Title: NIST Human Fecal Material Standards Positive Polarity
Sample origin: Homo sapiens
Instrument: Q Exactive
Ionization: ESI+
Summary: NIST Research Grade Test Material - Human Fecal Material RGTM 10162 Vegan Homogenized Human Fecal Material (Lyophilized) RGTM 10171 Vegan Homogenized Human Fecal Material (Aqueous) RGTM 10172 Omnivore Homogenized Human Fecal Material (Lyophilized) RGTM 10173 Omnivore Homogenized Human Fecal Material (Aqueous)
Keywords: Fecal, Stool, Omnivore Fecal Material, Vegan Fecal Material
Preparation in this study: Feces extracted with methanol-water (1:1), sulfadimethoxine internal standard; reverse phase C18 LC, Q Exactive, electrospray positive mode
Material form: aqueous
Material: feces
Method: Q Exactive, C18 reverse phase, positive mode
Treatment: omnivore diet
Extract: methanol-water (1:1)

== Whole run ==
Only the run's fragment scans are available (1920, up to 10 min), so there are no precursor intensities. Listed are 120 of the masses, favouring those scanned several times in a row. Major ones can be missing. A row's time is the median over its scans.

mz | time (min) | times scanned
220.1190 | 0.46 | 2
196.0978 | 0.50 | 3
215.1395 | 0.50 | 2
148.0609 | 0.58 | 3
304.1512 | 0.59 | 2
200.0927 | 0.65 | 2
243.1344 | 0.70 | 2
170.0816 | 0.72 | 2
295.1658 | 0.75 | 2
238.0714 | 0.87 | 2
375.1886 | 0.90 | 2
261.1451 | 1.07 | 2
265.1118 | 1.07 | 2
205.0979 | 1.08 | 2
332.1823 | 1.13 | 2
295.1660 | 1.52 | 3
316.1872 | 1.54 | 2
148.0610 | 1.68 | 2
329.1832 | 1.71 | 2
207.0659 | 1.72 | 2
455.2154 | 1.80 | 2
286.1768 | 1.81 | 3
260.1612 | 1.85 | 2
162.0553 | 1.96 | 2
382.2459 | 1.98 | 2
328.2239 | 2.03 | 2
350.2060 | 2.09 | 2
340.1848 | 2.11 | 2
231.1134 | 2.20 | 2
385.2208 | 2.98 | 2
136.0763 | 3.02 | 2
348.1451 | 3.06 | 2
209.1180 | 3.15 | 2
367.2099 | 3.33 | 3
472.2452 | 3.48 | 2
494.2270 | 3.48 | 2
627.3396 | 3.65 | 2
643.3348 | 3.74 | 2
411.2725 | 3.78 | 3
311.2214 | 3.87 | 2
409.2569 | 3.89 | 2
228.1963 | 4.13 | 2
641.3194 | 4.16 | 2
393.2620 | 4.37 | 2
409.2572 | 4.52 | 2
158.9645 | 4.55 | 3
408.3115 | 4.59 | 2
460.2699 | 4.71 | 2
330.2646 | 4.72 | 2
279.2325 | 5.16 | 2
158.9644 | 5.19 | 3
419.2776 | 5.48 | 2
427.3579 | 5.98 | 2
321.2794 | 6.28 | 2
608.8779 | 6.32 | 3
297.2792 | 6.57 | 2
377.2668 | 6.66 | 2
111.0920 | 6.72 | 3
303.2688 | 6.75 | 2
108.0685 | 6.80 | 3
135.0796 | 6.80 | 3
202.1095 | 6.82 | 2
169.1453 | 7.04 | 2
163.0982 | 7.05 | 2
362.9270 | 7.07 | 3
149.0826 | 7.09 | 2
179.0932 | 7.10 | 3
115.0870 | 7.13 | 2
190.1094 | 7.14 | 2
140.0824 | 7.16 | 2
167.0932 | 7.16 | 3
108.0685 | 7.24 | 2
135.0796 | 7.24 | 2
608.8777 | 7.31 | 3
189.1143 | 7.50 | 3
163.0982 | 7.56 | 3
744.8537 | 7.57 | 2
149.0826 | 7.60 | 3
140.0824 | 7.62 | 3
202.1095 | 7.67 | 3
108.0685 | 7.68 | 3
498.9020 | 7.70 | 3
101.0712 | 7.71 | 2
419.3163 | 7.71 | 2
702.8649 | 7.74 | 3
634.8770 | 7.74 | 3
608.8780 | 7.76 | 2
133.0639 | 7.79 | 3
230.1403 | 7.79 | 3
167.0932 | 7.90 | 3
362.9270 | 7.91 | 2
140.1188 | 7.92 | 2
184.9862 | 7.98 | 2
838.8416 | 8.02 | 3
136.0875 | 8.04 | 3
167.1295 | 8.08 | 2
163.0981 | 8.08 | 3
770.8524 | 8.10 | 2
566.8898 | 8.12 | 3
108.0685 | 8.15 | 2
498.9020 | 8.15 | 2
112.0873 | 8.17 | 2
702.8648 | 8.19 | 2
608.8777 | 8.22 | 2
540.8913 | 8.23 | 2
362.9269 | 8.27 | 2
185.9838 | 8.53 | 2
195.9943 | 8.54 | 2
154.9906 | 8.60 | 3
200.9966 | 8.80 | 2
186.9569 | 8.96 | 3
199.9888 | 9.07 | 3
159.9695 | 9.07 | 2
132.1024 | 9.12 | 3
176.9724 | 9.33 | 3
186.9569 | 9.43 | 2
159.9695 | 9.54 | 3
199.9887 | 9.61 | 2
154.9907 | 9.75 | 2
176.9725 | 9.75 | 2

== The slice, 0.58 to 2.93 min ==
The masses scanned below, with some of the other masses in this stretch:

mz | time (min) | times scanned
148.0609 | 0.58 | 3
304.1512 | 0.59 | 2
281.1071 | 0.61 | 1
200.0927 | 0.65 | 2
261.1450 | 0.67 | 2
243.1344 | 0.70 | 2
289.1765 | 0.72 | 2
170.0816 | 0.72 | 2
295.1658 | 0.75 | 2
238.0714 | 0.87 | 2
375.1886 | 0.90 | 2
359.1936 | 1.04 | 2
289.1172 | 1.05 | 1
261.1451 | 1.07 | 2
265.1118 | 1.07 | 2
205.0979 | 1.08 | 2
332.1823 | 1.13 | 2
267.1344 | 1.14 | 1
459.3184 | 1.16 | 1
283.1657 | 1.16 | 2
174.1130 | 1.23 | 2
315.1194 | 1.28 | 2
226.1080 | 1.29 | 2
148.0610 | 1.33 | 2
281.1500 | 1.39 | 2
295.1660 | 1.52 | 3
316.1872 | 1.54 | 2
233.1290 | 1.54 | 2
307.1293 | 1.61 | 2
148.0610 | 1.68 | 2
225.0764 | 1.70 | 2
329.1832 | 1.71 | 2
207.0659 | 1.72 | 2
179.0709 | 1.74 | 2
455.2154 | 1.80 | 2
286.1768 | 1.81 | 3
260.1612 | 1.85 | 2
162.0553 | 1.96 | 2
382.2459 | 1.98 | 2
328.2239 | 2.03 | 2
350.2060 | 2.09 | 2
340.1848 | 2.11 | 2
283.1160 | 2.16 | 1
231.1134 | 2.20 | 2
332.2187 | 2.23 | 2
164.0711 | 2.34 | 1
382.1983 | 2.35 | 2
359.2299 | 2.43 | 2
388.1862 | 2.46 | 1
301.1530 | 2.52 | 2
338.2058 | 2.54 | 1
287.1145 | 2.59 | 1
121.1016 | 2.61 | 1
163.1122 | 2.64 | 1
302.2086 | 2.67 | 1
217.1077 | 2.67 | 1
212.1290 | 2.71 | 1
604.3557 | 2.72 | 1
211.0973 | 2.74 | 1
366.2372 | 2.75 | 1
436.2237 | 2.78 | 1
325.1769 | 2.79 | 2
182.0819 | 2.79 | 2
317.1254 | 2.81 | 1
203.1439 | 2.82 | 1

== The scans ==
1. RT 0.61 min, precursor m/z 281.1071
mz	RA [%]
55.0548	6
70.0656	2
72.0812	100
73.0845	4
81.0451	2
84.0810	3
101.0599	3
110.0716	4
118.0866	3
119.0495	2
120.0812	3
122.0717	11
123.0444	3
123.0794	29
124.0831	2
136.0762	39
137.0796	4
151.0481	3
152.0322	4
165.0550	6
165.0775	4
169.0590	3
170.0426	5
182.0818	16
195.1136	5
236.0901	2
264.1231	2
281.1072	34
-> By mass alone: 136.0762 C8H10NO+, 122.0717 C6H8N3+, 72.0812 C4H10N+, 55.0548 C4H7+. Commonly read as 136.0762 (tyrosine immonium), though other structures fit. Tentative formulas, best first: C12H17N4O2S+, score 0.34. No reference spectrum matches.

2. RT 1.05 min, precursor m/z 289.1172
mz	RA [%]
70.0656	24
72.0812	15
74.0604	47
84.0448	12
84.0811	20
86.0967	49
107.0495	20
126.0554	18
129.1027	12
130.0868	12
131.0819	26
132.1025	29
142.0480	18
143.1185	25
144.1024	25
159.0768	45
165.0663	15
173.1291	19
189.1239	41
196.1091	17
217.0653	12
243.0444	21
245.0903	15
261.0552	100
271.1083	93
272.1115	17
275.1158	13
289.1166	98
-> Ion formula probably C13H18N2NaO4+. Another ion of the same compound would help confirm this. (p = 0.52).
Fragment ions:
289.1166 C13H18N2NaO4+ (precursor)
245.0903 C11H14N2NaO3+
196.1091 C11H16O3+•
165.0663 C8H9N2O2+
159.0768 C6H11N2O3+
144.1024 C7H14NO2+
143.1185 C7H15N2O+
142.0480 C4H9NNaO3+
132.1025 C6H14NO2+
131.0819 C5H11N2O2+
130.0868 C6H12NO2+
129.1027 C6H13N2O+
126.0554 C6H8NO2+
107.0495 C7H7O+
86.0967 C5H12N+
84.0811 C5H10N+
84.0448 C4H6NO+
74.0604 C3H8NO+
72.0812 C4H10N+
70.0656 C4H8N+

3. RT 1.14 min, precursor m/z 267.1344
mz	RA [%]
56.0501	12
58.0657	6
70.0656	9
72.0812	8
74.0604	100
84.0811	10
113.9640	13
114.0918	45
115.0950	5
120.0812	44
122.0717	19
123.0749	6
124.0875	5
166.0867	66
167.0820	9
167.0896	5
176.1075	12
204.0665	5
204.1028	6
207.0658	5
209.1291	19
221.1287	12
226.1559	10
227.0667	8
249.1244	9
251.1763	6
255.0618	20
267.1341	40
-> Composition C13H19N2O4+; not identified further. This scan alone may not settle the call. (p = 0.94).
Fragment ions:
267.1341 C13H19N2O4+ (precursor)
249.1244 C13H17N2O3+
221.1287 C12H17N2O2+
209.1291 C11H17N2O2+
207.0658 C11H11O4+
204.1028 C12H14NO2+
204.0665 C11H10NO3+
176.1075 C11H14NO+
167.0820 C8H11N2O2+
166.0867 C9H12NO2+
120.0812 C8H10N+
114.0918 C6H12NO+
84.0811 C5H10N+
74.0604 C3H8NO+
72.0812 C4H10N+
70.0656 C4H8N+
58.0657 C3H8N+
56.0501 C3H6N+

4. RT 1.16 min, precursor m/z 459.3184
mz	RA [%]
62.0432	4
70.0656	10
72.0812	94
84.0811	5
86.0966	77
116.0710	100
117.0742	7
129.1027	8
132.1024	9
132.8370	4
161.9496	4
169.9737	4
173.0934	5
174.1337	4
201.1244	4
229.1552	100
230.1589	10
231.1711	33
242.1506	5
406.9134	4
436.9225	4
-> Ion formula probably C22H43N4O6+. This spectrum alone may not be enough to confirm it. (p = 0.66).
Fragment ions:
242.1506 C11H20N3O3+
231.1711 C11H23N2O3+
229.1552 C11H21N2O3+
201.1244 C9H17N2O3+
173.0934 C7H13N2O3+
132.1024 C6H14NO2+
129.1027 C6H13N2O+
116.0710 C5H10NO2+
86.0966 C5H12N+
84.0811 C5H10N+
72.0812 C4H10N+
70.0656 C4H8N+

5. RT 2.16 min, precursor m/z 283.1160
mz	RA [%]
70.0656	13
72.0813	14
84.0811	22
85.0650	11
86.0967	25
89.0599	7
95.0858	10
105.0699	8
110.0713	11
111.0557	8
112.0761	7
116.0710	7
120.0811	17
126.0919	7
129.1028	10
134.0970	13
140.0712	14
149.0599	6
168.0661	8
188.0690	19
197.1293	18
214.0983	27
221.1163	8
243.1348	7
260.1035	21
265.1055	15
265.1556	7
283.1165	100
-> Precursor loses H2O to 265.1055. By mass alone: 140.0712 C7H10NO2+, 134.0970 C9H12N+, 129.1028 C6H13N2O+, 126.0919 C7H12NO+, 120.0811 C8H10N+, 116.0710 C5H10NO2+, 112.0761 C6H10NO+, 111.0557 C5H7N2O+, 110.0713 C5H8N3+, 105.0699 C8H9+, 95.0858 C7H11+, 89.0599 C4H9O2+, 86.0967 C5H12N+, 85.0650 C5H9O+, 84.0811 C5H10N+, 72.0813 C4H10N+, 70.0656 C4H8N+. Commonly read as 120.0811 (phenylalanine immonium), 110.0713 (histidine immonium), 89.0599 (polyethylene glycol unit), though other structures fit. Formula: undetermined. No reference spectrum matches.

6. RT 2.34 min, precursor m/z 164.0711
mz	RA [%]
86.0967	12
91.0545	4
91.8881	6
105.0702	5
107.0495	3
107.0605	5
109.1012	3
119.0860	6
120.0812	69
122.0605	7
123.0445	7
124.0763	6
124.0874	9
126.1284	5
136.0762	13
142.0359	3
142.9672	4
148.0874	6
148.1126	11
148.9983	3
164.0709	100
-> Ion formula probably C9H10NO2+. Possibly formed in the source. (p = 0.70).
Fragment ions:
164.0709 C9H10NO2+ (precursor)
136.0762 C8H10NO+
123.0445 C7H7O2+
122.0605 C7H8NO+
120.0812 C8H10N+
107.0495 C7H7O+
105.0702 C8H9+
91.0545 C7H7+

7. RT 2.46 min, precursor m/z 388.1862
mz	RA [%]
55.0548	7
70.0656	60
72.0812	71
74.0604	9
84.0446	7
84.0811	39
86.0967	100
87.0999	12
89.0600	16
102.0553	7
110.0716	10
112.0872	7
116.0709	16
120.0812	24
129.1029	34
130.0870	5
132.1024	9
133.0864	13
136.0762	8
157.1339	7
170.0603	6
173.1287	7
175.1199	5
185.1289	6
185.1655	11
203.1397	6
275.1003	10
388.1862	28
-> Ion formula probably C18H27N3NaO5+. Another ion of the same compound would help confirm this. (p = 0.63).
Fragment ions:
388.1862 C18H27N3NaO5+ (precursor)
275.1003 C12H16N2NaO4+
203.1397 C9H19N2O3+
185.1655 C10H21N2O+
185.1289 C9H17N2O2+
173.1287 C8H17N2O2+
170.0603 C11H8NO+
157.1339 C8H17N2O+
136.0762 C8H10NO+
132.1024 C6H14NO2+
130.0870 C6H12NO2+
129.1029 C6H13N2O+
120.0812 C8H10N+
116.0709 C5H10NO2+
112.0872 C5H10N3+
110.0716 C5H8N3+
102.0553 C4H8NO2+
86.0967 C5H12N+
84.0811 C5H10N+
84.0446 C4H6NO+
74.0604 C3H8NO+
72.0812 C4H10N+
70.0656 C4H8N+
55.0548 C4H7+

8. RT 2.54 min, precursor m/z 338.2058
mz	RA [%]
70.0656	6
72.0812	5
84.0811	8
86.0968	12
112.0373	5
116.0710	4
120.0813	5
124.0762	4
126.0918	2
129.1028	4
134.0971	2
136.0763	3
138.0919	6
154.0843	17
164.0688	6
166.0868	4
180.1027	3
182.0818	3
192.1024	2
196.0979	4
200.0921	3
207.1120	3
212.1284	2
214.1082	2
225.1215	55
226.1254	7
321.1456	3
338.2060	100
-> C15H29N3NaO4+; most likely C15H29N3O4 as [M+Na]+. No structure assigned. (p = 0.92).
Fragment ions:
338.2060 C15H29N3NaO4+ (precursor)
225.1215 C9H18N2NaO3+
212.1284 C11H18NO3+
207.1120 C9H16N2NaO2+
200.0921 C9H14NO4+
196.0979 C10H14NO3+
182.0818 C9H12NO3+
180.1027 C10H14NO2+
166.0868 C9H12NO2+
164.0688 C7H11NNaO2+
154.0843 C6H13NNaO2+
138.0919 C8H12NO+
136.0763 C8H10NO+
134.0971 C9H12N+
129.1028 C6H13N2O+
126.0918 C7H12NO+
124.0762 C7H10NO+
120.0813 C8H10N+
116.0710 C5H10NO2+
112.0373 C3H7NNaO2+
86.0968 C5H12N+
84.0811 C5H10N+
72.0812 C4H10N+
70.0656 C4H8N+

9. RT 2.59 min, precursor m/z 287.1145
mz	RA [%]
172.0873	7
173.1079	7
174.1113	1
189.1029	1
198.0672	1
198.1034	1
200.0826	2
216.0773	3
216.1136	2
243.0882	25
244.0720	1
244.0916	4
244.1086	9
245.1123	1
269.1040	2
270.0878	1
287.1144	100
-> Composition C14H15N4O3+; not identified further. (p = 1.00).
Fragment ions:
287.1144 C14H15N4O3+ (precursor)
270.0878 C14H12N3O3+
269.1040 C14H13N4O2+
244.1086 C13H14N3O2+
243.0882 C12H11N4O2+
216.1136 C12H14N3O+
216.0773 C11H10N3O2+
200.0826 C11H10N3O+
198.1034 C12H12N3+
189.1029 C11H13N2O+
173.1079 C11H13N2+
172.0873 C10H10N3+

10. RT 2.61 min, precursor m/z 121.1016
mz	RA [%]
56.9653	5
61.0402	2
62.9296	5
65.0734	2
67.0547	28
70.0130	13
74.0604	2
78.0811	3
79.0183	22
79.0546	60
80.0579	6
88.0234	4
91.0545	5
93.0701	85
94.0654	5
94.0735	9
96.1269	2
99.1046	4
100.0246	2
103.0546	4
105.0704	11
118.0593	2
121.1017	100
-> Composition C9H13+; not identified further. (p = 0.93).
Fragment ions:
121.1017 C9H13+ (precursor)
105.0704 C8H9+
93.0701 C7H9+
91.0545 C7H7+
79.0546 C6H7+
67.0547 C5H7+

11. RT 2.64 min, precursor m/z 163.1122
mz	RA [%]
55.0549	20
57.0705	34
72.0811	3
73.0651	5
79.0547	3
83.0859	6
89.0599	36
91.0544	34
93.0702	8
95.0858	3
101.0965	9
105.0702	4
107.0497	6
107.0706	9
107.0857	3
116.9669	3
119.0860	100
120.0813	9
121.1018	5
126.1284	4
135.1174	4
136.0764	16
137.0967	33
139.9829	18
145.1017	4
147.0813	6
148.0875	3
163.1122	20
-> Composition C11H15O+; not identified further. (p = 1.00).
Fragment ions:
163.1122 C11H15O+ (precursor)
147.0813 C10H11O+
145.1017 C11H13+
137.0967 C9H13O+
135.1174 C10H15+
121.1018 C9H13+
119.0860 C9H11+
107.0497 C7H7O+
105.0702 C8H9+
93.0702 C7H9+
91.0544 C7H7+
83.0859 C6H11+
73.0651 C4H9O+
57.0705 C4H9+
55.0549 C4H7+

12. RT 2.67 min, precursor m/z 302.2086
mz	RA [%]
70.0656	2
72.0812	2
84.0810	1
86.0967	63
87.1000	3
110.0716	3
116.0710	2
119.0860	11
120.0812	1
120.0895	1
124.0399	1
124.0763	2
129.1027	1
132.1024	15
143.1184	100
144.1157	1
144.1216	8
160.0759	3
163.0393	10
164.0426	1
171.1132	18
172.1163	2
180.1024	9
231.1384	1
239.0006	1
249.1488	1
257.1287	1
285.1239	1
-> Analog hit: ValylIsoleucine | CCC(C)C(NC(=O)C(N)C(C)C)C(=O)O | [M+H]+ | delta +71.0371 | +C3H5NO. Ion C14H28N3O4+, neutral C14H27N3O4. Treat the relationship as a lead only.
Fragment ions:
143.1184 C7H15N2O+
132.1024 C6H14NO2+
129.1027 C6H13N2O+
116.0710 C5H10NO2+
86.0967 C5H12N+
84.0810 C5H10N+
72.0812 C4H10N+
70.0656 C4H8N+

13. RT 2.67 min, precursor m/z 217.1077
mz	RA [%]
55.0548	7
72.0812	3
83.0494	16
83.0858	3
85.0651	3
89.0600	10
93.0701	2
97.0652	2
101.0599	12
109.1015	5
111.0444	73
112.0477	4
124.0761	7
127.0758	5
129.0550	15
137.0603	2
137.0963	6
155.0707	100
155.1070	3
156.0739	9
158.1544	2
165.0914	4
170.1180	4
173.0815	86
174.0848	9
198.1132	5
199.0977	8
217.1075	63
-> Composition C10H17O5+; not identified further. (p = 0.99).
Fragment ions:
217.1075 C10H17O5+ (precursor)
199.0977 C10H15O4+
173.0815 C8H13O4+
155.0707 C8H11O3+
137.0963 C9H13O+
129.0550 C6H9O3+
127.0758 C7H11O2+
111.0444 C6H7O2+
109.1015 C8H13+
101.0599 C5H9O2+
89.0600 C4H9O2+
83.0494 C5H7O+
55.0548 C4H7+

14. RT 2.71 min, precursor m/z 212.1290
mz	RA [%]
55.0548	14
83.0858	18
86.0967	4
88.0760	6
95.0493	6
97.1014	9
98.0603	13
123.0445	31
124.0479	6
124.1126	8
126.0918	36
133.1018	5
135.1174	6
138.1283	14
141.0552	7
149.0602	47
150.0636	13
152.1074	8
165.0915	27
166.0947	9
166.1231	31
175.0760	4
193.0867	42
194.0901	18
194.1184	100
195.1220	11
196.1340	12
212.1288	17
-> Composition C11H18NO3+; not identified further. This scan alone may not settle the call. (p = 0.94).
Fragment ions:
212.1288 C11H18NO3+ (precursor)
194.1184 C11H16NO2+
166.1231 C10H16NO+
165.0915 C10H13O2+
152.1074 C9H14NO+
149.0602 C9H9O2+
141.0552 C7H9O3+
138.1283 C9H16N+
135.1174 C10H15+
133.1018 C10H13+
126.0918 C7H12NO+
124.1126 C8H14N+
123.0445 C7H7O2+
98.0603 C5H8NO+
97.1014 C7H13+
95.0493 C6H7O+
88.0760 C4H10NO+
86.0967 C5H12N+
83.0858 C6H11+
55.0548 C4H7+

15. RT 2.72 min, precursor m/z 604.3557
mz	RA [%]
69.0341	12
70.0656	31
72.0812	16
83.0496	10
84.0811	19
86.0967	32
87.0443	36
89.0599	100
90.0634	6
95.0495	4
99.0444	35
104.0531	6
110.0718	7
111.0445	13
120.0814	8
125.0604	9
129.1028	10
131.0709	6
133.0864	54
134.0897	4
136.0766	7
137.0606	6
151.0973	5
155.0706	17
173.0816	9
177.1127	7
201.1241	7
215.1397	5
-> Composition C26H54NO14+; not identified further. (p = 0.97).
Fragment ions:
177.1127 C8H17O4+
173.0816 C8H13O4+
155.0706 C8H11O3+
151.0973 C6H15O4+
137.0606 C8H9O2+
133.0864 C6H13O3+
131.0709 C6H11O3+
125.0604 C7H9O2+
111.0445 C6H7O2+
99.0444 C5H7O2+
95.0495 C6H7O+
89.0599 C4H9O2+
87.0443 C4H7O2+
83.0496 C5H7O+
69.0341 C4H5O+

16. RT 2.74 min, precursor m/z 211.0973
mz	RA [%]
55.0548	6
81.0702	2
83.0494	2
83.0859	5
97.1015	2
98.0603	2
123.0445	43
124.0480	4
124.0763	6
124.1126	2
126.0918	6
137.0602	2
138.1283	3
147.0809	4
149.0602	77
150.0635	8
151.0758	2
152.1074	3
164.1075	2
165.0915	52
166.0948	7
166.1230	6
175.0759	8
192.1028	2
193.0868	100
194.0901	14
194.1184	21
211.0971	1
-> C11H15O4+; most likely C11H14O4 as [M+H]+. No structure assigned. (p = 0.98).
Fragment ions:
211.0971 C11H15O4+ (precursor)
193.0868 C11H13O3+
175.0759 C11H11O2+
165.0915 C10H13O2+
149.0602 C9H9O2+
123.0445 C7H7O2+
83.0859 C6H11+
55.0548 C4H7+
Possible structures for C11H14O4 [M+H]+ (probability):
O=C(O)CCCCc1cc(O)cc(O)c1: 42%
5-34DiHydroxyPhenylValeric acid, O=C(O)CCCCc1ccc(O)c(O)c1: 8%
none of these: 50%

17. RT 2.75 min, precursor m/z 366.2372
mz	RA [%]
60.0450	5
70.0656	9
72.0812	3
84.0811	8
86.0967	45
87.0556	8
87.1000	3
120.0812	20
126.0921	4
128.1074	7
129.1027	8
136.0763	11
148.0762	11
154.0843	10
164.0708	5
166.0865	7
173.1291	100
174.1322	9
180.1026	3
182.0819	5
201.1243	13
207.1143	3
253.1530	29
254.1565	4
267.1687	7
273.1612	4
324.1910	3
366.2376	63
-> C17H33N3NaO4+; most likely C17H33N3O4 as [M+Na]+. No structure assigned. (p = 0.95).
Fragment ions:
366.2376 C17H33N3NaO4+ (precursor)
267.1687 C12H24N2NaO3+
253.1530 C11H22N2NaO3+
201.1243 C9H17N2O3+
182.0819 C9H12NO3+
173.1291 C8H17N2O2+
166.0865 C9H12NO2+
164.0708 C9H10NO2+
154.0843 C6H13NNaO2+
148.0762 C9H10NO+
136.0763 C8H10NO+
129.1027 C6H13N2O+
128.1074 C7H14NO+
120.0812 C8H10N+
87.0556 C3H7N2O+
86.0967 C5H12N+
84.0811 C5H10N+
70.0656 C4H8N+
60.0450 C2H6NO+

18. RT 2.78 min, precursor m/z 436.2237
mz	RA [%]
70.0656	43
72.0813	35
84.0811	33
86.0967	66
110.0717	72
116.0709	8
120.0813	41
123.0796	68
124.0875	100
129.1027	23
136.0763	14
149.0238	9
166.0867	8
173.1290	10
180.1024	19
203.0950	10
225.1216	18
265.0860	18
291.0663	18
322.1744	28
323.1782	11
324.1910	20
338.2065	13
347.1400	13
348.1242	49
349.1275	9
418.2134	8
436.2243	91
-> Ion formula probably C25H30N3O4+. (p = 0.51).
Fragment ions:
436.2243 C25H30N3O4+ (precursor)
418.2134 C25H28N3O3+
348.1242 C21H18NO4+
347.1400 C21H19N2O3+
291.0663 C18H11O4+
265.0860 C17H13O3+
203.0950 C12H13NO2+•
180.1024 C10H14NO2+
173.1290 C8H17N2O2+
166.0867 C9H12NO2+
149.0238 C8H5O3+
136.0763 C8H10NO+
129.1027 C6H13N2O+
124.0875 C6H10N3+
123.0796 C6H9N3+•
120.0813 C8H10N+
116.0709 C5H10NO2+
110.0717 C5H8N3+
86.0967 C5H12N+
84.0811 C5H10N+
72.0813 C4H10N+
70.0656 C4H8N+
Possible structures for C25H29N3O4 [M+H]+ (probability):
Cadabicine, O=C1C=Cc2ccc(O)c(c2)Oc2ccc(cc2)C=CC(=O)NCCCNCCCCN1: 24%
O=C1C=Cc2ccc(cc2)Oc2cc(ccc2O)C=CC(=O)NCCCNCCCCN1 (in silico): 5%
none of these: 71%

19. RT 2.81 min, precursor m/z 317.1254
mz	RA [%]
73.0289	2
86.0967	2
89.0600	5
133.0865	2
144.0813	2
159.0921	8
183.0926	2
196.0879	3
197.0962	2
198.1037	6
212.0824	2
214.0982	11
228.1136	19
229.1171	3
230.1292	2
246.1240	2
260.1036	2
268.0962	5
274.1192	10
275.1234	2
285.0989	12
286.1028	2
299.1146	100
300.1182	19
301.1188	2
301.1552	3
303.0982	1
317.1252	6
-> C15H17N4O4+; most likely C15H16N4O4 as [M+H]+. No structure assigned. (p = 0.94). Likely class: Pteridines and derivatives.
Fragment ions:
317.1252 C15H17N4O4+ (precursor)
299.1146 C15H15N4O3+
285.0989 C14H13N4O3+
274.1192 C14H16N3O3+
228.1136 C13H14N3O+
214.0982 C12H12N3O+
198.1037 C12H12N3+
159.0921 C10H11N2+

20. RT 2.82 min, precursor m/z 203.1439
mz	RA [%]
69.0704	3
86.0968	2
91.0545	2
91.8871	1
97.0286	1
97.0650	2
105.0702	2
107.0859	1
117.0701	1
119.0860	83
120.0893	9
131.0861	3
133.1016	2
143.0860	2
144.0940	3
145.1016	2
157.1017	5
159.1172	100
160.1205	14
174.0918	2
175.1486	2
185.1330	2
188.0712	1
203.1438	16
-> Composition C14H19O+; not identified further. (p = 0.99).
Fragment ions:
203.1438 C14H19O+ (precursor)
159.1172 C12H15+
157.1017 C12H13+
119.0860 C9H11+

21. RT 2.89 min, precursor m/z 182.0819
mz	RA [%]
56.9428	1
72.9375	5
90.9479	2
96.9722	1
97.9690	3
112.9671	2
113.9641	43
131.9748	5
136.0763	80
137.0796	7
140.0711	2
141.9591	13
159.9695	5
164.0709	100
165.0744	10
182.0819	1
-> C9H12NO3+; most likely C9H11NO3 as [M+H]+. No structure assigned. (p = 0.90).
Fragment ions:
182.0819 C9H12NO3+ (precursor)
164.0709 C9H10NO2+
136.0763 C8H10NO+

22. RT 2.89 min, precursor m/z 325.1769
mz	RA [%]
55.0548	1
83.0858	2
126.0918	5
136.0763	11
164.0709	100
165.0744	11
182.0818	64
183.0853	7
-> Ion formula probably C16H25N2O5+. Another ion of the same compound would help confirm this. (p = 0.76).
Fragment ions:
182.0818 C9H12NO3+
164.0709 C9H10NO2+
136.0763 C8H10NO+
126.0918 C7H12NO+

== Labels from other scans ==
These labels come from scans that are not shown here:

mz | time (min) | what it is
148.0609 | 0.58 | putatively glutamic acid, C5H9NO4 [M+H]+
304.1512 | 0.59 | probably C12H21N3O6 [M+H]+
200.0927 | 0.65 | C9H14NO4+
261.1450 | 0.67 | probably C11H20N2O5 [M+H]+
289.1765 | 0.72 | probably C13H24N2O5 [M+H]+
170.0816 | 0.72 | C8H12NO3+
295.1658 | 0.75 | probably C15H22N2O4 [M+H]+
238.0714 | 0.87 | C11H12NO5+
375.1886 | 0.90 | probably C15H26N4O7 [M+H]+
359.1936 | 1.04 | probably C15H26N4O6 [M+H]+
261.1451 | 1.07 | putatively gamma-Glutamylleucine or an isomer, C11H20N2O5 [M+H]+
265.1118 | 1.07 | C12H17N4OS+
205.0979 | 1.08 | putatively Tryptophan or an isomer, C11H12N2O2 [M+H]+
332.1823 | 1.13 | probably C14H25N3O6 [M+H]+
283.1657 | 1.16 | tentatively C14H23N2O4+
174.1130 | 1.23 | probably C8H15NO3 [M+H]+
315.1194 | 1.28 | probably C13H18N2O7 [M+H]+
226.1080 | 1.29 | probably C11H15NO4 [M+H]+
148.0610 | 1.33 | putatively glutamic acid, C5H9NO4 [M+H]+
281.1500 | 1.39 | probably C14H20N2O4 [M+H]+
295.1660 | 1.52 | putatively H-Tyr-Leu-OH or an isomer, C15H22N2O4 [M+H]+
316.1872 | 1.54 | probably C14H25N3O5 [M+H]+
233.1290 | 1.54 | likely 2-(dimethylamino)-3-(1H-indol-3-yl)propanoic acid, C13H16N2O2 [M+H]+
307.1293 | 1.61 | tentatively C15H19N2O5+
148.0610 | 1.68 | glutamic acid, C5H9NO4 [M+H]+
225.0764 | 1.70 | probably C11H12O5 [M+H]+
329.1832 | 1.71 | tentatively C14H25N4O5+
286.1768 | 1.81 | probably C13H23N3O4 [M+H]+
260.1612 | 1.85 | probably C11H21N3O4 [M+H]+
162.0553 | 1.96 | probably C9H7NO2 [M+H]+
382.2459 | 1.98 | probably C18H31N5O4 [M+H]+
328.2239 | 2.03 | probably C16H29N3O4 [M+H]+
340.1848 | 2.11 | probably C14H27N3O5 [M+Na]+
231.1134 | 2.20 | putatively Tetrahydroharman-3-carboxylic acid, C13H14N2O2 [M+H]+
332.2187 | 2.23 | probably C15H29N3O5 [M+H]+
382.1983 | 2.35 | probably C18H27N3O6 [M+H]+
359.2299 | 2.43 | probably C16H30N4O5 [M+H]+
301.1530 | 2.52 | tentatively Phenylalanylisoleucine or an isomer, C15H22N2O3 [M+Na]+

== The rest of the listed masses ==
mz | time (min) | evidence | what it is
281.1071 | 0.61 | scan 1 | unknown
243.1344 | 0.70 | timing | probably [M+H-H2O]+ of the molecule that gives 261.1450 (C11H20N2O5)
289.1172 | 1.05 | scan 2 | tentatively C13H18N2NaO4+
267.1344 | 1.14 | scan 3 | probably C13H19N2O4+
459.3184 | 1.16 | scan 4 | tentatively C22H43N4O6+
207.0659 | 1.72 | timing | probably [M+H-H2O]+ of the molecule that gives 225.0764 (C11H12O5)
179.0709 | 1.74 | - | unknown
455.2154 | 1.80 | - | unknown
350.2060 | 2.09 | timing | probably [M+Na]+ of the molecule that gives 328.2239 (C16H29N3O4)
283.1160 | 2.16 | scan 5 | unknown
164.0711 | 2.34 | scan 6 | tentatively C9H10NO2+
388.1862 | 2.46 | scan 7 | tentatively C18H27N3NaO5+
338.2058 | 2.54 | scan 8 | probably C15H29N3O4 [M+Na]+
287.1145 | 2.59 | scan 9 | C14H15N4O3+
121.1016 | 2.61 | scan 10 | C9H13+
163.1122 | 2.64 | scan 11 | C11H15O+
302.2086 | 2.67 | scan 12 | probably C14H27N3O4 [M+H]+
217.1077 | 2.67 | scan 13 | C10H17O5+
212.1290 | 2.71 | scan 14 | probably C11H18NO3+
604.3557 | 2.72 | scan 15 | C26H54NO14+
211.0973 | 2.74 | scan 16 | probably C11H14O4 [M+H]+
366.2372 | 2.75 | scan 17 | probably C17H33N3O4 [M+Na]+
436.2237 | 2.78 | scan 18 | tentatively C25H30N3O4+
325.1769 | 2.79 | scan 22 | tentatively C16H25N2O5+
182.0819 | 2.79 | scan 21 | probably C9H11NO3 [M+H]+
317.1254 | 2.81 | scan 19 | probably C15H16N4O4 [M+H]+
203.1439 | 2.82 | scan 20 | C14H19O+

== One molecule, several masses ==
- At 0.67 min, 2 masses probably come from one molecule, C11H20N2O5: 261.1450 [M+H]+ and 243.1344 [M+H-H2O]+.
- At 1.70 min, 2 masses probably come from one molecule, C11H12O5: 225.0764 [M+H]+ and 207.0659 [M+H-H2O]+.
- At 2.03 min, 2 masses probably come from one molecule, C16H29N3O4: 328.2239 [M+H]+ and 350.2060 [M+Na]+.